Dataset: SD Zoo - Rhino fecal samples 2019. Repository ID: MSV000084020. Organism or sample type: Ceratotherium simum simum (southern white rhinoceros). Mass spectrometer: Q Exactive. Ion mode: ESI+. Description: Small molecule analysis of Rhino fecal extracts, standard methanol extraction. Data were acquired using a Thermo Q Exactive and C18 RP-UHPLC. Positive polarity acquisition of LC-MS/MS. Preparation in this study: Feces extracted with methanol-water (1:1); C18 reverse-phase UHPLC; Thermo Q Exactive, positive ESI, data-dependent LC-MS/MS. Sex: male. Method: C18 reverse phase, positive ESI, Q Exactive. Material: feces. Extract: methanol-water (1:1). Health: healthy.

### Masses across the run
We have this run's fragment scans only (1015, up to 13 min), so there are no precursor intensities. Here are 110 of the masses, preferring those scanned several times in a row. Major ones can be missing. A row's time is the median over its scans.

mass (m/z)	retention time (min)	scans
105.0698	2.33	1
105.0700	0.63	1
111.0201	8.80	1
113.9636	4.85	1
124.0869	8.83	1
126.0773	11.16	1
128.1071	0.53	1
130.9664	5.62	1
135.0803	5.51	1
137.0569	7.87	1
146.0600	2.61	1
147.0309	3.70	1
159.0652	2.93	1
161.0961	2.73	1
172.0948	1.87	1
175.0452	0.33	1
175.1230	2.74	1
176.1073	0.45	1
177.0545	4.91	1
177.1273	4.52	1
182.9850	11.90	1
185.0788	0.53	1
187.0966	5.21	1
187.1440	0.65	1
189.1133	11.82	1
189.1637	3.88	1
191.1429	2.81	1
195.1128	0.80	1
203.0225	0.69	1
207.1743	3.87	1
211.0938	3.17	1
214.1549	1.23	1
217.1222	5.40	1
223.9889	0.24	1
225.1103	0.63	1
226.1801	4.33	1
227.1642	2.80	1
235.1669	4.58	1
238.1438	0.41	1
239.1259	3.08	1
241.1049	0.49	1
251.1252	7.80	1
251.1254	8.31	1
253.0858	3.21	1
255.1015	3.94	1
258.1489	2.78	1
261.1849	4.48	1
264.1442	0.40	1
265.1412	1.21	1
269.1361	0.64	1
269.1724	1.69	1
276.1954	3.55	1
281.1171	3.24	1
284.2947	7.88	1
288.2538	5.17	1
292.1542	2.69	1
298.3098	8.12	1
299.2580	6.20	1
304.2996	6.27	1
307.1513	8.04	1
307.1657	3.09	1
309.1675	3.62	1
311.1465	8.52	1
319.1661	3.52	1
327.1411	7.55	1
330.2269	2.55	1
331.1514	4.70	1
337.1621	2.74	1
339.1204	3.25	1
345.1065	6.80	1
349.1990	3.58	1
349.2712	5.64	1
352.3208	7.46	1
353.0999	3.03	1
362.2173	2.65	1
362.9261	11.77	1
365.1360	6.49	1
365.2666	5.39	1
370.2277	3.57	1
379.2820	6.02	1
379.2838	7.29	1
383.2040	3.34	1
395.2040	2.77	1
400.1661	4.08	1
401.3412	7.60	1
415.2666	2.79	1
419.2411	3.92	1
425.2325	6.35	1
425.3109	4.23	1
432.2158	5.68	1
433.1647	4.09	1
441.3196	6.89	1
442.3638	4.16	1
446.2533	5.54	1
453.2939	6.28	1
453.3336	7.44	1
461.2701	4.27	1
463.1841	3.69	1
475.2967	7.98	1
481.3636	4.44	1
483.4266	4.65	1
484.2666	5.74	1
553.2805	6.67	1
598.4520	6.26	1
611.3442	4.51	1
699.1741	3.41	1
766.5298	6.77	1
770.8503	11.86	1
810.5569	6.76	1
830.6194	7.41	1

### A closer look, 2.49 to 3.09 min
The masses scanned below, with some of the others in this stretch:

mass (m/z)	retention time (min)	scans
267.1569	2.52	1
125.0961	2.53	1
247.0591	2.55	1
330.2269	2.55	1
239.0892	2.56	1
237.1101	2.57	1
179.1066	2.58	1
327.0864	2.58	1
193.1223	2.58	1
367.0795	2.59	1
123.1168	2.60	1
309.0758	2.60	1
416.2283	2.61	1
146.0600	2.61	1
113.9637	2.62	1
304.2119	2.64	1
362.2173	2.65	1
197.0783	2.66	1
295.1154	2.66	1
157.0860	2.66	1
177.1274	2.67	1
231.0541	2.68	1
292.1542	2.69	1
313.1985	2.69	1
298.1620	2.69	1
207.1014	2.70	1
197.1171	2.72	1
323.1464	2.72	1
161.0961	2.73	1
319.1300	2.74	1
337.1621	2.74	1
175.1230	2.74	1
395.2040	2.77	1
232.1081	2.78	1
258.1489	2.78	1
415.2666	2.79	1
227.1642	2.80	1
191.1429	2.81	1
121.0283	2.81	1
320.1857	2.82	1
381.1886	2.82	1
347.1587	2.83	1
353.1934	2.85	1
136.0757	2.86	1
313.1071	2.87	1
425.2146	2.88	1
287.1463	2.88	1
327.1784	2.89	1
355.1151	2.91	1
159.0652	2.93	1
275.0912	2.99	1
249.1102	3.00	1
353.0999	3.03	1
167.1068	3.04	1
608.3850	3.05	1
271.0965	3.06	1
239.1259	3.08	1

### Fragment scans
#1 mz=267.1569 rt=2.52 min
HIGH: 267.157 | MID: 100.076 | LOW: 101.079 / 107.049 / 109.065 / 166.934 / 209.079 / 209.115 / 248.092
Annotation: Ion formula probably C13H24NaO4+. This scan alone may not settle the call.

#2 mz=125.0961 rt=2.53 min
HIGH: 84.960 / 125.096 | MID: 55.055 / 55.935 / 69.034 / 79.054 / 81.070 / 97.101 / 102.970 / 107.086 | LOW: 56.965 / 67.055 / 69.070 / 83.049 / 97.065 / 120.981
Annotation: Likely formula C8H12O ([M+H]+, ion C8H13O+).

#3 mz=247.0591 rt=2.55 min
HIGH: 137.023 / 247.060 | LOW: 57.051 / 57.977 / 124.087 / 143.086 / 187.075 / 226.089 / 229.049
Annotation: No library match. Ranked ion formulas (unconfirmed): C8H12ClN4O3+ 0.23; C7H12N4O4P+ 0.11. Neutral losses: H2O to 229.049. By mass alone: 124.087 C6H10N3+.

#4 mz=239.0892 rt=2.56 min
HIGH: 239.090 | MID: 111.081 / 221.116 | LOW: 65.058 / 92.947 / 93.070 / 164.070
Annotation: Ion formula probably C10H16NaO5+. Another ion of the same compound would help confirm this.

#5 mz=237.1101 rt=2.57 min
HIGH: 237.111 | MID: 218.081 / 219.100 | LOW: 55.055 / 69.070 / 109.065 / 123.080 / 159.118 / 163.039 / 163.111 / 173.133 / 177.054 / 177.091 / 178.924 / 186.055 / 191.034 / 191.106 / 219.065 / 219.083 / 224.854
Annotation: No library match. No formula scored well. Neutral losses: H2O to 219.100. By mass alone: 123.080 C8H11O+, 109.065 C7H9O+, 69.070 C5H9+, 55.055 C4H7+.

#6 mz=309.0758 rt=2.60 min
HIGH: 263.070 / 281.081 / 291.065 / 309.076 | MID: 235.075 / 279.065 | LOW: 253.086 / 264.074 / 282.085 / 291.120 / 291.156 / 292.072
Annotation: Likely formula C18H12O5 ([M+H]+, ion C18H13O5+). Confidence 0.74.
Possible structures for C18H12O5 [M+H]+ (probability):
  4,9,11-trihydroxy-2-methyl-11H-benzo[b]fluorene-5,10-dione, Cc1cc(O)c2c(c1)C(O)C1=C2C(=O)c2cccc(O)c2C1=O 6%
  Lagumycin B, Cc1cc(O)c2c(c1)COC1=C2C(=O)c2cccc(O)c2C1=O 5%
  something else 89%
Assigned peaks:
  309.076 C18H13O5+ precursor
  291.065 C18H11O4+ loss of H2O
  281.081 C17H13O4+ loss of CO
  279.065 C17H11O4+ loss of CH2O
  263.070 C17H11O3+ loss of CH2O2
  253.086 C16H13O3+ loss of C2O2
  235.075 C16H11O2+ loss of C2H2O3

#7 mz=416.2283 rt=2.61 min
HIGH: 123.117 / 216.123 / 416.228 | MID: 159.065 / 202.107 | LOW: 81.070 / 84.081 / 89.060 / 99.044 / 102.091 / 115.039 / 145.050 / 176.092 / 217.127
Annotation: Likely formula C20H33NO8 ([M+H]+, ion C20H34NO8+). Confidence 0.80.
Possible structures for C20H33NO8 [M+H]+ (probability):
  COC(=O)CCC(=O)OCCN1C(C)(C)CC(OC(=O)CCC(=O)O)CC1(C)C (in silico) 13%
  something else 87%
Assigned peaks:
  416.228 C20H34NO8+ precursor
  216.123 C10H18NO4+
  202.107 C9H16NO4+
  176.092 C7H14NO4+
  159.065 C7H11O4+
  145.050 C6H9O4+
  123.117 C9H15+
  115.039 C5H7O3+
  102.091 C5H12NO+
  99.044 C5H7O2+
  89.060 C4H9O2+
  84.081 C5H10N+
  81.070 C6H9+

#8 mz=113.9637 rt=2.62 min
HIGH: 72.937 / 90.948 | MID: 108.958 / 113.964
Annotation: Reads as iron adduct ion (FeC2H4NO+). Confidence 0.97.

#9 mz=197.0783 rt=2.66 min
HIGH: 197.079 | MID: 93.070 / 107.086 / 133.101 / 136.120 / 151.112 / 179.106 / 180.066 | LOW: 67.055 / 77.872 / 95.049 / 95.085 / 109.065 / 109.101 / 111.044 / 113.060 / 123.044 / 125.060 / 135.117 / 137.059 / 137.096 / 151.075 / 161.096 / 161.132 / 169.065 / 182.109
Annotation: Ion formula probably C8H14NaO4+. Another ion of the same compound would help confirm this.

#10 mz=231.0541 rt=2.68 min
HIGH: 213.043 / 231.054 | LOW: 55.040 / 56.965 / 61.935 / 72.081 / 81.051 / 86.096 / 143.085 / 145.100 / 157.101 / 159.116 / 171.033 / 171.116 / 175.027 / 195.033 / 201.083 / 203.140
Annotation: Likely metal adduct ion. This scan alone may not settle the call. Confidence 0.93.

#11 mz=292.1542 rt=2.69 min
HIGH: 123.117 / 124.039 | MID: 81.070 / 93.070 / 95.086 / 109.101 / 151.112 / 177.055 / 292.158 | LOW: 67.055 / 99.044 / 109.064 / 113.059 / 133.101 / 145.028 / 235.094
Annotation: Composition C16H22NO4+; not identified further. Confidence 0.99.
Assigned peaks:
  177.055 C10H9O3+
  151.112 C10H15O+
  145.028 C9H5O2+
  133.101 C10H13+
  124.039 C6H6NO2+
  123.117 C9H15+
  113.059 C6H9O2+
  109.101 C8H13+
  109.064 C7H9O+
  99.044 C5H7O2+
  95.086 C7H11+
  93.070 C7H9+
  81.070 C6H9+
  67.055 C5H7+

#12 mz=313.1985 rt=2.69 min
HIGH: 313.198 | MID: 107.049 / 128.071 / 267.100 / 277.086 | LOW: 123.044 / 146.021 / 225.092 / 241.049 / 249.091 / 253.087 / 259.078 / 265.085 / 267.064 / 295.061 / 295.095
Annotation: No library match. No formula scored well. By mass alone: 107.049 C7H7O+.

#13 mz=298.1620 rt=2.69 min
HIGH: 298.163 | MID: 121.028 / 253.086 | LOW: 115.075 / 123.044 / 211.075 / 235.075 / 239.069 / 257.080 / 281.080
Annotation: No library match. No formula scored well. By mass alone: 115.075 C6H11O2+.

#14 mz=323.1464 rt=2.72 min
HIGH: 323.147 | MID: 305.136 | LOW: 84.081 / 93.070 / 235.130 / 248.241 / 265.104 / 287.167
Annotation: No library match. No formula scored well. Neutral losses: H2O to 305.136. By mass alone: 93.070 C7H9+, 84.081 C5H10N+.

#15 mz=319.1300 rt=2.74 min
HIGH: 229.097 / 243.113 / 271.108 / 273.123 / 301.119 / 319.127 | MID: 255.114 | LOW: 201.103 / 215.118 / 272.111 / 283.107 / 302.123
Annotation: Likely formula C16H18N2O5 ([M+H]+, ion C16H19N2O5+). Confidence 0.81.
Assigned peaks:
  319.127 C16H19N2O5+ precursor
  301.119 C16H17N2O4+ loss of H2O
  283.107 C16H15N2O3+ loss of 2 H2O
  273.123 C15H17N2O3+ loss of CH2O2
  271.108 C15H15N2O3+ loss of CH4O2
  243.113 C14H15N2O2+ loss of C2H4O3
  229.097 C13H13N2O2+ loss of C3H6O3
  215.118 C13H15N2O+
  201.103 C12H13N2O+

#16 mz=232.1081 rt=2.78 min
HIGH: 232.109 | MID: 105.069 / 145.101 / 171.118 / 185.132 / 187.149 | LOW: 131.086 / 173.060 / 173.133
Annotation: Ion formula probably C12H14N3O2+. Another ion of the same compound would help confirm this.

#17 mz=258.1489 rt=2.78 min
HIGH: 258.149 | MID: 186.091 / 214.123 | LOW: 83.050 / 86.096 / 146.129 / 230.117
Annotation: Likely formula C16H19NO2 ([M+H]+, ion C16H20NO2+). Confidence 0.73.
Assigned peaks:
  258.149 C16H20NO2+ precursor
  230.117 C14H16NO2+ loss of C2H4
  214.123 C14H16NO+ loss of C2H4O
  186.091 C12H12NO+ loss of C4H8O
  86.096 C5H12N+
  83.050 C5H7O+

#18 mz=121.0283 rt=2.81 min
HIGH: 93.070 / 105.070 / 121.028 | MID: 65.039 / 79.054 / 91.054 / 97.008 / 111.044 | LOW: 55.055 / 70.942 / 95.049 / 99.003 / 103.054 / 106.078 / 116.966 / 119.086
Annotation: Composition C7H5O2+; not identified further.

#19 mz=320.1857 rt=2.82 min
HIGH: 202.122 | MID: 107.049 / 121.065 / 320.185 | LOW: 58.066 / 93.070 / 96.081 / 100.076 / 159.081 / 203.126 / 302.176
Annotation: Likely formula C18H25NO4 ([M+H]+, ion C18H26NO4+). Confidence 0.83.
Assigned peaks:
  320.185 C18H26NO4+ precursor
  302.176 C18H24NO3+ loss of H2O
  202.122 C13H16NO+
  159.081 C11H11O+
  121.065 C8H9O+
  107.049 C7H7O+
  100.076 C5H10NO+
  96.081 C6H10N+
  93.070 C7H9+
  58.066 C3H8N+

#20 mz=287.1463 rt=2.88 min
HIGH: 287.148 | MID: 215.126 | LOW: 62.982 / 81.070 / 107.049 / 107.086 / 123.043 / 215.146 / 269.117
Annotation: Likely formula C12H24O6 ([M+Na]+, ion C12H24NaO6+). Confidence 0.94. Likely class: Carboxylic acids and derivatives.
Possible structures for C12H24O6 [M+Na]+ (probability):
  3-[2-[2-(2-propoxyethoxy)ethoxy]ethoxy]propanoic acid, CCCOCCOCCOCCOCCC(=O)O 44%
  something else 56%
Assigned peaks:
  287.148 C12H24NaO6+ precursor
  215.126 C9H20NaO4+ loss of C3H4O2
  123.043 C7H7O2+
  107.086 C8H11+
  107.049 C7H7O+
  81.070 C6H9+

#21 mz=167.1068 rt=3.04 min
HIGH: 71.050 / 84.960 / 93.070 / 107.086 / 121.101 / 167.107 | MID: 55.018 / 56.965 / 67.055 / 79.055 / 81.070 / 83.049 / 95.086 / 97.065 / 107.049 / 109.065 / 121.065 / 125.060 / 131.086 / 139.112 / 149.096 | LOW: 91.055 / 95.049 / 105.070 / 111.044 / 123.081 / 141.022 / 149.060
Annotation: Composition C10H15O2+; not identified further. Confidence 1.00.
Assigned peaks:
  167.107 C10H15O2+ precursor
  149.096 C10H13O+ loss of H2O
  139.112 C9H15O+ loss of CO
  131.086 C10H11+ loss of 2 H2O
  125.060 C7H9O2+ loss of C3H6
  123.081 C8H11O+ loss of C2H4O
  121.101 C9H13+ loss of CH2O2
  121.065 C8H9O+ loss of C2H6O
  111.044 C6H7O2+ loss of C4H8
  109.065 C7H9O+ loss of C3H6O
  107.086 C8H11+ loss of C2H4O2
  107.049 C7H7O+ loss of C3H8O
  105.070 C8H9+ loss of C2H6O2
  97.065 C6H9O+ loss of C4H6O
  95.086 C7H11+ loss of C3H4O2
  95.049 C6H7O+ loss of C4H8O
  93.070 C7H9+ loss of C3H6O2
  91.055 C7H7+ loss of C3H8O2
  83.049 C5H7O+ loss of C5H8O
  81.070 C6H9+ loss of C4H6O2
  79.055 C6H7+ loss of C4H8O2
  71.050 C4H7O+ loss of C6H8O
  67.055 C5H7+
  55.018 C3H3O+

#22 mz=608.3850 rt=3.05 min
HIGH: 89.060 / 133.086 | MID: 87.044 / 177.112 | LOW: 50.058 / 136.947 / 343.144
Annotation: C26H54O14, seen as [M+NH4]+; assigned to HO-PEG13-OH, OCCOCCOCCOCCOCCOCCOCCOCCOCCOCCOCCOCCOCCO. Confidence 0.96.
Possible structures for C26H54O14 [M+NH4]+ (probability):
  HO-PEG13-OH, OCCOCCOCCOCCOCCOCCOCCOCCOCCOCCOCCOCCOCCO 96%
  something else 4%
Assigned peaks:
  177.112 C8H17O4+
  133.086 C6H13O3+
  89.060 C4H9O2+
  87.044 C4H7O2+

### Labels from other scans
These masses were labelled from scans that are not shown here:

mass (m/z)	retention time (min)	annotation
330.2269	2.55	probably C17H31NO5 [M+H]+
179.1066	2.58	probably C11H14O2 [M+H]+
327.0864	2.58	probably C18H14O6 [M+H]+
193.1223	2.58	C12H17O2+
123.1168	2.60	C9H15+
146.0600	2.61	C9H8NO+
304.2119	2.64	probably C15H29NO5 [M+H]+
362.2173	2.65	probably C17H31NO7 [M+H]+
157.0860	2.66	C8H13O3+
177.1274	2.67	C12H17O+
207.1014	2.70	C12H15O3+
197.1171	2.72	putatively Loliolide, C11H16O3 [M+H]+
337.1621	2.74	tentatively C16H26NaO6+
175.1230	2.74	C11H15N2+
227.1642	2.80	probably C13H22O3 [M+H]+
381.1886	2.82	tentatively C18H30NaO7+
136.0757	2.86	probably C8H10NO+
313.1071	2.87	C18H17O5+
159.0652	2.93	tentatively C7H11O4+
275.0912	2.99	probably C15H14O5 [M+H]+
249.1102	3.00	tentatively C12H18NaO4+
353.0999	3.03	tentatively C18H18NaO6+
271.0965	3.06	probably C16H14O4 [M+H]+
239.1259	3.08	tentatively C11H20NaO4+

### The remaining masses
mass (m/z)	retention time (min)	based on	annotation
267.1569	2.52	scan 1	tentatively C13H24NaO4+
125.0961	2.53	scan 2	probably C8H12O [M+H]+
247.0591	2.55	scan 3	unlabelled
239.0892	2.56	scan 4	tentatively C10H16NaO5+
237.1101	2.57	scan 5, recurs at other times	unlabelled (perhaps background, or a peak's tail)
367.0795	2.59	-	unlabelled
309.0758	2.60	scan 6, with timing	probably [M+H-H2O]+ of the molecule that gives 327.0864 (C18H14O6)
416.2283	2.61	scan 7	probably C20H33NO8 [M+H]+
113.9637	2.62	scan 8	probably an iron adduct ion
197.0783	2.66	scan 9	tentatively C8H14NaO4+
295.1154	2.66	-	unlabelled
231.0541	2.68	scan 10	probably a metal adduct ion
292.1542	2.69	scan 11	C16H22NO4+
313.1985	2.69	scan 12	unlabelled
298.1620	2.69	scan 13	unlabelled
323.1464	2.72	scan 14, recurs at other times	unlabelled (perhaps background, or a peak's tail)
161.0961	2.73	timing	probably [M+H-2H2O]+ of the molecule that gives 197.1171 (putatively Loliolide)
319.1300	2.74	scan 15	probably C16H18N2O5 [M+H]+
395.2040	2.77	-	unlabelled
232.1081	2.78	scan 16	tentatively C12H14N3O2+
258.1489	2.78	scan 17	probably C16H19NO2 [M+H]+
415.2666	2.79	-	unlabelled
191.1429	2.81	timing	probably [M+H-2H2O]+ of the molecule that gives 227.1642 (C13H22O3)
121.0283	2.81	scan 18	probably C7H5O2+
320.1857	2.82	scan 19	probably C18H25NO4 [M+H]+
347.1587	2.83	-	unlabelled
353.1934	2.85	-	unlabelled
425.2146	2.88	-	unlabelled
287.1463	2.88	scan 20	probably C12H24O6 [M+Na]+
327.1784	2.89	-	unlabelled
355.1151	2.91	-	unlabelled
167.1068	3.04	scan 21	C10H15O2+
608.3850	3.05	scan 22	HO-PEG13-OH, C26H54O14 [M+NH4]+, usually a lab contaminant

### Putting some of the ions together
- At 2.58 min, 2 masses probably come from one molecule, C18H14O6: 327.0864 [M+H]+ and 309.0758 [M+H-H2O]+.
- At 2.72 min, 2 masses probably come from one molecule, putatively Loliolide (C11H16O3): 197.1171 [M+H]+ and 161.0961 [M+H-2H2O]+.
- At 2.80 min, 2 masses probably come from one molecule, C13H22O3: 227.1642 [M+H]+ and 191.1429 [M+H-2H2O]+.